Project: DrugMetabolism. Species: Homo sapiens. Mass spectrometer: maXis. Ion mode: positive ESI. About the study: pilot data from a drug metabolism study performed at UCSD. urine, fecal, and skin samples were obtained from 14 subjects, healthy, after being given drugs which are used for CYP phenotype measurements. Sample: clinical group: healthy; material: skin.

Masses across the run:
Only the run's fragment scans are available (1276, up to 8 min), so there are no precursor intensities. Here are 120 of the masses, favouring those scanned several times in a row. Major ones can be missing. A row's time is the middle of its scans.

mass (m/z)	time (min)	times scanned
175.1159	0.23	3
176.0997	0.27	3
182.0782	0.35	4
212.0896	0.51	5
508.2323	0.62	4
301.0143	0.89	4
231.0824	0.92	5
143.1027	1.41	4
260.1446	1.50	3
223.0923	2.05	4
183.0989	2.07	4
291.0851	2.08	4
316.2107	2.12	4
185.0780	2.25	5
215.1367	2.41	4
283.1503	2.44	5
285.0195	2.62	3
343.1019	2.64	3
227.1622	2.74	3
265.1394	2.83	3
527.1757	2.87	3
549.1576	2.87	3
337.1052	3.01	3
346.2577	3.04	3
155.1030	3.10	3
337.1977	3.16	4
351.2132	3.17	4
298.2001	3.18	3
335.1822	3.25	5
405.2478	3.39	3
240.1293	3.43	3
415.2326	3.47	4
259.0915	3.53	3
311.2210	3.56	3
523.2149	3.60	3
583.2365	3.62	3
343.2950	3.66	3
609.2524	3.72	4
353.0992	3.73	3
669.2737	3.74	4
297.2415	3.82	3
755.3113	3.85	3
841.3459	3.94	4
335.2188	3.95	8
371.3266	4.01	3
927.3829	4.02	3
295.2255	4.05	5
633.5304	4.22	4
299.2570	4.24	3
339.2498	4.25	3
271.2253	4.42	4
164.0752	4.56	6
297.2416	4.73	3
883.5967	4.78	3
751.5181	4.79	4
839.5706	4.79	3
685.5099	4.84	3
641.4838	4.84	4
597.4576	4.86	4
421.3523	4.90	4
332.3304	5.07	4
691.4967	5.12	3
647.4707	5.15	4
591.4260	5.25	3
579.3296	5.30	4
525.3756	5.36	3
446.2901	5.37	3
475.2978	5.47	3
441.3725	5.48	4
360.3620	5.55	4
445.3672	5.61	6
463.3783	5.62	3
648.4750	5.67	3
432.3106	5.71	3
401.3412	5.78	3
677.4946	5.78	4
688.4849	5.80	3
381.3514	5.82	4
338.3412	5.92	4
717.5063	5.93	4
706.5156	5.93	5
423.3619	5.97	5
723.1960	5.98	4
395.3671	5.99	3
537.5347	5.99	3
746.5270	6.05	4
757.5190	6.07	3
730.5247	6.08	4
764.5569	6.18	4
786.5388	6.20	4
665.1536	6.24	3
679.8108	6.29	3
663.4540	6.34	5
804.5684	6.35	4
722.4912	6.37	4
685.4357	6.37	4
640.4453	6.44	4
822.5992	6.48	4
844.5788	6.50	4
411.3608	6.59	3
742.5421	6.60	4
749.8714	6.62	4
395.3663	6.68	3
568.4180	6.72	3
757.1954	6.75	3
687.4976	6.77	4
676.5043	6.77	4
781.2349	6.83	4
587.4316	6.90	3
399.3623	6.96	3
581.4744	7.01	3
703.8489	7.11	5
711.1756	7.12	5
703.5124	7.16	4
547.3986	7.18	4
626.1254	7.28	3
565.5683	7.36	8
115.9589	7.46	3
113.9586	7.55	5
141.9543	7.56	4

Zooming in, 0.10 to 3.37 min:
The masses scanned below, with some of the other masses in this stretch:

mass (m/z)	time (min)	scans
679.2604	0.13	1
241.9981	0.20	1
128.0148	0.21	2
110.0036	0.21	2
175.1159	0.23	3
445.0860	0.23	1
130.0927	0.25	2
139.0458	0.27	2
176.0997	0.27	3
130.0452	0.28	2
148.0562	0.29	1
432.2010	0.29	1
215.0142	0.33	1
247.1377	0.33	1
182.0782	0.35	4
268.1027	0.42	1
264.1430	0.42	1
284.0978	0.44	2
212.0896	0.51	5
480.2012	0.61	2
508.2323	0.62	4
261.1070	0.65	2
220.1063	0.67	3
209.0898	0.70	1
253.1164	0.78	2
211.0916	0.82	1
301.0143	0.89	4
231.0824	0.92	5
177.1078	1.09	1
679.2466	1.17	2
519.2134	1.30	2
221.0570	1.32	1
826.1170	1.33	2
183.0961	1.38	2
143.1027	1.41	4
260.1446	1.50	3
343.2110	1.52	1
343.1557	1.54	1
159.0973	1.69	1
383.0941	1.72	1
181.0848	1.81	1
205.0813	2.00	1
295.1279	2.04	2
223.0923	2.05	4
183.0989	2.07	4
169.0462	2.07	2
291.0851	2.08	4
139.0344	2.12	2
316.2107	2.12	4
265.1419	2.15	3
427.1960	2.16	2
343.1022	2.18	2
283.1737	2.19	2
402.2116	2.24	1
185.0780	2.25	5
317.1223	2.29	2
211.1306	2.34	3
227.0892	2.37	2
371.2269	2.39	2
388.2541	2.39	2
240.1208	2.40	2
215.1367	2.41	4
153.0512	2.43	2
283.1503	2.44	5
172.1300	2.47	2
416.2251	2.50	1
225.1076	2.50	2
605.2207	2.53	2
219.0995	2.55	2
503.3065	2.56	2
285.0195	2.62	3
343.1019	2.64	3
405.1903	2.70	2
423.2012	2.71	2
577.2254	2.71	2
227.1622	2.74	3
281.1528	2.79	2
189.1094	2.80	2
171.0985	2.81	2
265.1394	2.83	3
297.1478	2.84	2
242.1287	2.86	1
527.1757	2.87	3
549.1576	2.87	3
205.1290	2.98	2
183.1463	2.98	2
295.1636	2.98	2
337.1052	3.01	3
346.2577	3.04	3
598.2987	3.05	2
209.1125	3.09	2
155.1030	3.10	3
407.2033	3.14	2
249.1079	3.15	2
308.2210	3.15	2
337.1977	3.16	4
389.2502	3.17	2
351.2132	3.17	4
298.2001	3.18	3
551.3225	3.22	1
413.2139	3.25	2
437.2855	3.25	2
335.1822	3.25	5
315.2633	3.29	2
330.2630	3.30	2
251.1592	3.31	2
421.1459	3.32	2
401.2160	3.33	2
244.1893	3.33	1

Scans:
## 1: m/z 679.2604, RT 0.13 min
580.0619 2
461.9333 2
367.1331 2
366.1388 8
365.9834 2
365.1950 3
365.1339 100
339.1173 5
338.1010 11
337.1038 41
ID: Tentative formulas, best first: C33H43O15+ 0.46. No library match.

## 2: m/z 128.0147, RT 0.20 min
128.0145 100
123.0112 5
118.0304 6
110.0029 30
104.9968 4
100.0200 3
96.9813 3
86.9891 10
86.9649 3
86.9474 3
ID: Losses from the precursor: H2O to 110.0029, CO to 100.0200. Composition C5H6NOS+; not identified further.

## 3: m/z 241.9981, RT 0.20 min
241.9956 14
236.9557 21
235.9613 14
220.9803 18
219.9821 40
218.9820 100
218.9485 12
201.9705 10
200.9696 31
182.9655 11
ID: Likely inorganic or metal-containing ion.

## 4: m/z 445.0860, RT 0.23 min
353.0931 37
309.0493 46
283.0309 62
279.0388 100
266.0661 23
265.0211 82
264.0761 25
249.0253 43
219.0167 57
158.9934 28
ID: Likely metal adduct ion.

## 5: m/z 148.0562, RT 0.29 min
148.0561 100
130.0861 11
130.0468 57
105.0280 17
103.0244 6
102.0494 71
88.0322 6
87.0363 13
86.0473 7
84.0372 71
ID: Losses from the precursor: CH2O2 to 102.0494. Tentative composition C3H11NNaO4+. Another ion of the same compound would help confirm this.

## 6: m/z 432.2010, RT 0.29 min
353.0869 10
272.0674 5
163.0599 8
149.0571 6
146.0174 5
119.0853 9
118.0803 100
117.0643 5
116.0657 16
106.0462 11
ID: Tentative composition C23H30NO7+. A better scan would help confirm this. Some main peaks are unassigned, so the spectrum may be mixed.

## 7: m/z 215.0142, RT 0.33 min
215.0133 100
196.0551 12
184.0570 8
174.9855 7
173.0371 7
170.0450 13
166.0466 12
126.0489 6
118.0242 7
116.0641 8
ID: Tentative composition C6H8NaO7+. Another ion of the same compound would help confirm this.

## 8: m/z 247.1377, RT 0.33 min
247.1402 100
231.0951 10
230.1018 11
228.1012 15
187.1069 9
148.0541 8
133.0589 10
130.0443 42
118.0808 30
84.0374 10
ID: Tentative composition C9H19N4O4+. A better scan would help confirm this.

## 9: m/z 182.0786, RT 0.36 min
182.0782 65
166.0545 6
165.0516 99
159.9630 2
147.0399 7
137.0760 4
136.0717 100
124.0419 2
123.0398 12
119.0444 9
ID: Losses from the precursor: NH3 to 165.0516, CH2O2 to 136.0717. Tentative composition C7H13NNaO3+. A better scan would help confirm this.

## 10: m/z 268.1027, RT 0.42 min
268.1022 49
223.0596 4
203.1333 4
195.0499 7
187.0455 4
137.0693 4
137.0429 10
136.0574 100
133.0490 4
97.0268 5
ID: Tentatively Adenosine, Nc1ncnc2c1ncn2C1OC(CO)C(O)C1O or a related isomer (C10H13N5O4, [M+H]+).
Candidates for C10H13N5O4 [M+H]+, with the chance of each: 0.49 Adenosine, Nc1ncnc2c1ncn2C1OC(CO)C(O)C1O; 0.04 5-[(6-aminopurin-9-yl)methyl]oxolane-2,3,4-triol, Nc1ncnc2c1ncn2CC1OC(O)C(O)C1O; 0.47 not listed

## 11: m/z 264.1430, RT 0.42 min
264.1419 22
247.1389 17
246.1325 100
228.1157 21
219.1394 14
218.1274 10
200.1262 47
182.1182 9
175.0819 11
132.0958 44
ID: Losses from the precursor: H2O to 246.1325, CH2O2 + H2O to 200.1262. Tentative composition C11H22NO6+. A better scan would help confirm this.

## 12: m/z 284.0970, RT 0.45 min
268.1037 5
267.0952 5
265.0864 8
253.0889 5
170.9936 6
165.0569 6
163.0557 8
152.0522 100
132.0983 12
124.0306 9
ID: Losses from the precursor: C5H8O4 to 152.0522. Likely formula C10H13N5O5 ([M+H]+, ion C10H14N5O5+). A better scan would help confirm this.

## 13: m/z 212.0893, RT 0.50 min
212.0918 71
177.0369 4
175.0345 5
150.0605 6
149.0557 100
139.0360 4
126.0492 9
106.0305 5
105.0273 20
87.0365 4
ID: Likely formula C10H10O4 ([M+NH4]+, ion C10H14NO4+). Some main peaks are unassigned, so the spectrum may be mixed.

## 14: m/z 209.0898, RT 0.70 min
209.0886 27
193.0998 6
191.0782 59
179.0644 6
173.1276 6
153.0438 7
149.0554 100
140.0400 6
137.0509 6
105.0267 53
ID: Losses from the precursor: H2O to 191.0782. Tentative composition C10H13N2O3+. A better scan would help confirm this. Some main peaks are unassigned, so the spectrum may be mixed.

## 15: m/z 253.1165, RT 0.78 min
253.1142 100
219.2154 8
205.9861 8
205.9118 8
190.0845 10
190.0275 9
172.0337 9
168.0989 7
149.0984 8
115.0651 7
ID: Tentative composition C12H17N2O4+. A better scan would help confirm this.

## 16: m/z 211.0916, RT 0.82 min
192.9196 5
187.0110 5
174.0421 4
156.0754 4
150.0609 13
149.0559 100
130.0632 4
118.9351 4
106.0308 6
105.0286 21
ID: Tentative composition C9H16NaO4+. A better scan would help confirm this.

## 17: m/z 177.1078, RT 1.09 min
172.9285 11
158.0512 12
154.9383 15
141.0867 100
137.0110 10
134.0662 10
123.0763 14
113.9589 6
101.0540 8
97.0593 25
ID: Losses from the precursor: 2 H2O to 141.0867, 3 H2O to 123.0763. No formula scored well. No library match.

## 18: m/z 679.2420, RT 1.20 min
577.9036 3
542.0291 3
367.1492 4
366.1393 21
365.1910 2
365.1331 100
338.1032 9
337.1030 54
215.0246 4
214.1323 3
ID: Tentative composition C35H35N8O5S+. A better scan would help confirm this.
Candidates for C35H34N8O5S [M+H]+, with the chance of each: 0.19 [C-]#[N+]C(=Cc1cc2c(s1)-c1ccc(N(C)CCOC(=O)NCc3ccc(COc4nc(N)nc5nc[nH]c45)cc3)cc1C2(C)C)C(=O)OC; 0.08 COC(=O)C(C#N)=Cc1cc2c(s1)-c1ccc(N(C)CCOC(=O)NCc3ccc(COc4nc(N)nc5nc[nH]c45)cc3)cc1C2(C)C; 0.73 not listed

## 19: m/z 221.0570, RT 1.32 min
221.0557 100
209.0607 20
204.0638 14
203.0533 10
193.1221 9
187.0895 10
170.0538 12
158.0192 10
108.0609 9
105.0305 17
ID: Composition C10H10ClN4+; not identified further. A better scan would help confirm this.

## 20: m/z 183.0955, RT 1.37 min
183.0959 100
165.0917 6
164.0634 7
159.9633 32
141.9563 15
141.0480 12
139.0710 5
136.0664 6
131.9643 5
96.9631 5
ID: Likely inorganic or metal-containing ion. A better scan would help confirm this.

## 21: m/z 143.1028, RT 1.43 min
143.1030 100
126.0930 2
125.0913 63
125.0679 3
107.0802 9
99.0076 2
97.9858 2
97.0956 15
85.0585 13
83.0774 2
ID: Losses from the precursor: H2O to 125.0913, 2 H2O to 107.0802. Tentative composition C6H16NaO2+. Another ion of the same compound would help confirm this.

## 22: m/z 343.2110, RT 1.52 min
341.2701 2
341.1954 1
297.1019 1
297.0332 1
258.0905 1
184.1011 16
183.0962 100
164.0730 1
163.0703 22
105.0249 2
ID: Composition C16H32NaO6+; not identified further. A better scan would help confirm this. Some main peaks are unassigned, so the spectrum may be mixed.

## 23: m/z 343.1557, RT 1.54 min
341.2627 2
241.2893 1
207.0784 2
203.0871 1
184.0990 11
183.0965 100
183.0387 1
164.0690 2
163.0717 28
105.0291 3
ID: Tentative composition C20H23O5+. A better scan would help confirm this. Some main peaks are unassigned, so the spectrum may be mixed.

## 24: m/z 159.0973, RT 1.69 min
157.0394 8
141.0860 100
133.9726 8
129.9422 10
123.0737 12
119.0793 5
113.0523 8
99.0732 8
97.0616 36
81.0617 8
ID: Losses from the precursor: H2O to 141.0860. Fragments with one fitting formula: 119.0793 C4H11N2O2+. No formula scored well. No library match.

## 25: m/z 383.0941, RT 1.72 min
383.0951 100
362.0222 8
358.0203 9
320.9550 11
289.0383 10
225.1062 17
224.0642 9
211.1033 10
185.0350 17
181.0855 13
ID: Tentative composition C15H20NaO10+. A better scan would help confirm this.

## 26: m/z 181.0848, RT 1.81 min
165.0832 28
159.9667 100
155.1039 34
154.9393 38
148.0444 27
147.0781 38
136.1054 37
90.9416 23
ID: Likely inorganic or metal-containing ion. A better scan would help confirm this.

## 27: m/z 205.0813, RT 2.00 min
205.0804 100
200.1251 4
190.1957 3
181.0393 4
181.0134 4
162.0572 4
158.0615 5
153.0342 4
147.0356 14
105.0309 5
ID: Tentative composition C10H14NaO3+. A better scan would help confirm this.

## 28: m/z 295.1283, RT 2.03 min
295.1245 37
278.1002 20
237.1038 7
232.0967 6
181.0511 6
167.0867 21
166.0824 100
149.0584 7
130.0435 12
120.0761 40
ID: Losses from the precursor: NH3 to 278.1002. [M+H]+ of C14H18N2O5; best candidate, uncertain: Glutamylphenylalanine, NC(CCC(=O)NC(Cc1ccccc1)C(=O)O)C(=O)O. Likely class: Carboxylic acids and derivatives.
Candidates for C14H18N2O5 [M+H]+, with the chance of each: 0.58 Glutamylphenylalanine, NC(CCC(=O)NC(Cc1ccccc1)C(=O)O)C(=O)O; 0.42 not listed

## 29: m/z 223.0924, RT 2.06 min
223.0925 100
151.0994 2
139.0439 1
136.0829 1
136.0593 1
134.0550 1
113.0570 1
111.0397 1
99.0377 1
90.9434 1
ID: Tentative composition C10H16NaO4+. A better scan would help confirm this.

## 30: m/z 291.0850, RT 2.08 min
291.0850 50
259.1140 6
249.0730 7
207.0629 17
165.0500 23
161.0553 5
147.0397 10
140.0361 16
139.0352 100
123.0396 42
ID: Composition C15H15O6+; not identified further. A better scan would help confirm this. Some main peaks are unassigned, so the spectrum may be mixed.

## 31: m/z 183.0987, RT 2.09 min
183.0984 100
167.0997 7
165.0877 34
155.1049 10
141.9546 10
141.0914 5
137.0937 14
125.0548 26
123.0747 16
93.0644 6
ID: Losses from the precursor: H2O to 165.0877, CH2O2 to 137.0937. Tentative composition C8H16NaO3+. Another ion of the same compound would help confirm this.

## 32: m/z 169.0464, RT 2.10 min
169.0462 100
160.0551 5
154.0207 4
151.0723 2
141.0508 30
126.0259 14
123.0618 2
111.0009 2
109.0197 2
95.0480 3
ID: Losses from the precursor: CO to 141.0508. Tentative composition C6H10NaO4+. A better scan would help confirm this.

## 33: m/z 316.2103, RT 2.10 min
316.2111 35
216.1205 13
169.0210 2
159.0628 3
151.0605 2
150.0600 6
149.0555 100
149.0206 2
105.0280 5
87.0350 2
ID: Composition C16H30NO5+; not identified further. A better scan would help confirm this. Some main peaks are unassigned, so the spectrum may be mixed.

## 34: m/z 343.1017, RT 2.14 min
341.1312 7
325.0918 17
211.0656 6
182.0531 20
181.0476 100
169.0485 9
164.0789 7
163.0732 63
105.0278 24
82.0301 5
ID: Losses from the precursor: H2O to 325.0918, C6H10O5 to 181.0476. Tentative formulas, best first: C14H14F3N4O3+ 0.25; C9H20N4O8P+ 0.19. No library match.

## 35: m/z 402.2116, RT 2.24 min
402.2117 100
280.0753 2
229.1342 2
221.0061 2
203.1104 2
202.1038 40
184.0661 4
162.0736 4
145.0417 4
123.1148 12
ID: Composition C19H32NO8+; not identified further. A better scan would help confirm this.

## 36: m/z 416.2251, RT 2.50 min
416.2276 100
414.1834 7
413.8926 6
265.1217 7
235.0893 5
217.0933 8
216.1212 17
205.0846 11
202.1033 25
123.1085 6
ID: Tentative composition C20H34NO8+. A better scan would help confirm this.

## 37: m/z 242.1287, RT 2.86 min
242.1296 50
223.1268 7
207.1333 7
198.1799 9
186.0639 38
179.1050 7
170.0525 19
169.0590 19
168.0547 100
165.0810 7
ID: Losses from the precursor: C4H8 to 186.0639. Tentative composition C14H16N3O+.

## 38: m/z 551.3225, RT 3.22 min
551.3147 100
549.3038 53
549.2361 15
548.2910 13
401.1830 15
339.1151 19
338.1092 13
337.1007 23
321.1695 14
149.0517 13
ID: Tentative composition C30H47O9+. A better scan would help confirm this.

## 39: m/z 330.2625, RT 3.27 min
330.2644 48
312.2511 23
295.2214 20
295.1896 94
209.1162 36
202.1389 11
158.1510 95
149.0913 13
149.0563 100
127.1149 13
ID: Losses from the precursor: H2O to 312.2511. Tentative composition C18H36NO4+. A better scan would help confirm this. Some main peaks are unassigned, so the spectrum may be mixed.

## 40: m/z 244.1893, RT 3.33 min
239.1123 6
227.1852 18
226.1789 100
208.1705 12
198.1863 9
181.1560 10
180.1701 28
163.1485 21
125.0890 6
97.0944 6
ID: Losses from the precursor: H2O to 226.1789. [M+H]+ of C13H25NO3; probably N-Undecanoylglycine, CCCCCCCCCCC(=O)NCC(=O)O or a near isomer. Likely class: Carboxylic acids and derivatives.

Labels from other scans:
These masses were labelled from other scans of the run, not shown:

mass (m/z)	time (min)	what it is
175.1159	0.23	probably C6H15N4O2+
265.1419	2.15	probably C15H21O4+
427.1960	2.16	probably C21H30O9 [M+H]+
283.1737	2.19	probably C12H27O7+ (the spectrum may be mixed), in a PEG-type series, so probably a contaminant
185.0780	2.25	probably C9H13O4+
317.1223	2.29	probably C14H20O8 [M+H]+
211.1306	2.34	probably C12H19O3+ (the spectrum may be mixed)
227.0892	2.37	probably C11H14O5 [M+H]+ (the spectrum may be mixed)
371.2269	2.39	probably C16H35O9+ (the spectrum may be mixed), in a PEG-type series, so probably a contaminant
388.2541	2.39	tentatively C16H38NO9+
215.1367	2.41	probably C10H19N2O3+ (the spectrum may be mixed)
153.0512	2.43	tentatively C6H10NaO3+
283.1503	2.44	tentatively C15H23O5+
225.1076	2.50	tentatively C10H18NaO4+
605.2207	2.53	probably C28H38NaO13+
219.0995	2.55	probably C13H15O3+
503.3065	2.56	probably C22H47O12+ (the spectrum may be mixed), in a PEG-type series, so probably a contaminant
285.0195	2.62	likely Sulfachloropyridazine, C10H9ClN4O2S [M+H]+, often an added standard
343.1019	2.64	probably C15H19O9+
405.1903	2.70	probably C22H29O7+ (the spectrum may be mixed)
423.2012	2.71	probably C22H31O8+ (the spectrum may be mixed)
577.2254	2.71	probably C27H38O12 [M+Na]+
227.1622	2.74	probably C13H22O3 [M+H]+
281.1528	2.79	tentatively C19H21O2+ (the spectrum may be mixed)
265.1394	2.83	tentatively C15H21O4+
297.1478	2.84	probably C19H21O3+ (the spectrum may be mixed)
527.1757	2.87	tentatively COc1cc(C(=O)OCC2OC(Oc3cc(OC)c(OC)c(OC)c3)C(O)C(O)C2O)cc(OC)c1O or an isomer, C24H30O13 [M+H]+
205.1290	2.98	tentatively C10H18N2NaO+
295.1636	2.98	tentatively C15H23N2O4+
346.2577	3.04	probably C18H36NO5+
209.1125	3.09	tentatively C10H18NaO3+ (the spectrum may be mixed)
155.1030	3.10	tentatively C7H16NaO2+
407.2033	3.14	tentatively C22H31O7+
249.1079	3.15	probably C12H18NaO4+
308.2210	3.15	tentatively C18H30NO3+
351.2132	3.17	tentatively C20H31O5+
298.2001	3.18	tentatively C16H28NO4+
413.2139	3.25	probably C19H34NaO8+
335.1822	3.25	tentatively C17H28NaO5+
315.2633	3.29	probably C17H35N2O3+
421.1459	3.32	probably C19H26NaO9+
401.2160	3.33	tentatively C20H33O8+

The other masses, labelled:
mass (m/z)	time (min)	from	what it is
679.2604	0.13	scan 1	unknown
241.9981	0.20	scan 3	probably an inorganic or metal-containing ion
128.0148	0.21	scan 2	probably C5H6NOS+
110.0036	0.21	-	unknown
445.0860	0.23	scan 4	probably a metal adduct ion
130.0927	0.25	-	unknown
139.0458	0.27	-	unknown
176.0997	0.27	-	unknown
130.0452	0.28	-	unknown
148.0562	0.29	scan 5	tentatively C3H11NNaO4+
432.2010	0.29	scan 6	tentatively C23H30NO7+ (the spectrum may be mixed)
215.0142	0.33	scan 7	tentatively C6H8NaO7+
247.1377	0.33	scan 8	tentatively C9H19N4O4+
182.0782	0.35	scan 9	tentatively C7H13NNaO3+
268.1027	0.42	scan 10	tentatively Adenosine or an isomer, C10H13N5O4 [M+H]+
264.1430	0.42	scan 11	tentatively C11H22NO6+
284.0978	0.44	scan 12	probably C10H13N5O5 [M+H]+
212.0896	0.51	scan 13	probably C10H10O4 [M+NH4]+ (the spectrum may be mixed)
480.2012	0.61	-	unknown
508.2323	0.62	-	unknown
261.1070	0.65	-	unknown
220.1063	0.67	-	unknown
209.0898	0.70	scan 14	tentatively C10H13N2O3+ (the spectrum may be mixed)
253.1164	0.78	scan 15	tentatively C12H17N2O4+
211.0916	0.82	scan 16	tentatively C9H16NaO4+
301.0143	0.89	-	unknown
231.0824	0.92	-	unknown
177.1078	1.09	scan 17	unknown
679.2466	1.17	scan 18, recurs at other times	tentatively C35H35N8O5S+ (perhaps background, or a peak's tail)
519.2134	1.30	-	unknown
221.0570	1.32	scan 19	probably C10H10ClN4+
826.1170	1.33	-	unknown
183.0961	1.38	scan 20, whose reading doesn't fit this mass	unknown
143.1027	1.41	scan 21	tentatively C6H16NaO2+
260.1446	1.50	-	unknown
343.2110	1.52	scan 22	probably C16H32NaO6+ (the spectrum may be mixed)
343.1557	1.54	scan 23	tentatively C20H23O5+ (the spectrum may be mixed)
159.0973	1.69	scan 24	unknown
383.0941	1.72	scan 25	tentatively C15H20NaO10+
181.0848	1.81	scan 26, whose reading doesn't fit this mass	unknown
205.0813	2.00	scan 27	tentatively C10H14NaO3+
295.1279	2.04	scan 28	tentatively Glutamylphenylalanine, C14H18N2O5 [M+H]+
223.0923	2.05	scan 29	tentatively C10H16NaO4+
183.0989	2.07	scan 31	tentatively C8H16NaO3+
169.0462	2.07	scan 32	tentatively C6H10NaO4+
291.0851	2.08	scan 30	probably C15H15O6+ (the spectrum may be mixed)
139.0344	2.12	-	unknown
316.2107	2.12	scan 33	probably C16H30NO5+ (the spectrum may be mixed)
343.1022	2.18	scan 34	unknown
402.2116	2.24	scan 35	probably C19H32NO8+
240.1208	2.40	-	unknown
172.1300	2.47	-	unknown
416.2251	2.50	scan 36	tentatively C20H34NO8+
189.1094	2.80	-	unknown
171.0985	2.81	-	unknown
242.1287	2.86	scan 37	tentatively C14H16N3O+
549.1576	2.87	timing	probably [M+Na]+ of the molecule that gives 527.1757 (C24H30O13)
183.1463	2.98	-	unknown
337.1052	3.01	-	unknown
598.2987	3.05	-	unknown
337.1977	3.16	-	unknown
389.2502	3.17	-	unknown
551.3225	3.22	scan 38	tentatively C30H47O9+
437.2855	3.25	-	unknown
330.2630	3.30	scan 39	tentatively C18H36NO4+ (the spectrum may be mixed)
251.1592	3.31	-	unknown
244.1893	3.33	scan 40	likely N-Undecanoylglycine or an isomer, C13H25NO3 [M+H]+

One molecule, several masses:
- At 2.87 min, 2 masses probably come from one molecule, tentatively COc1cc(C(=O)OCC2OC(Oc3cc(OC)c(OC)c(OC)c3)C(O)C(O)C2O)cc(OC)c1O or an isomer (C24H30O13): 527.1757 [M+H]+ and 549.1576 [M+Na]+.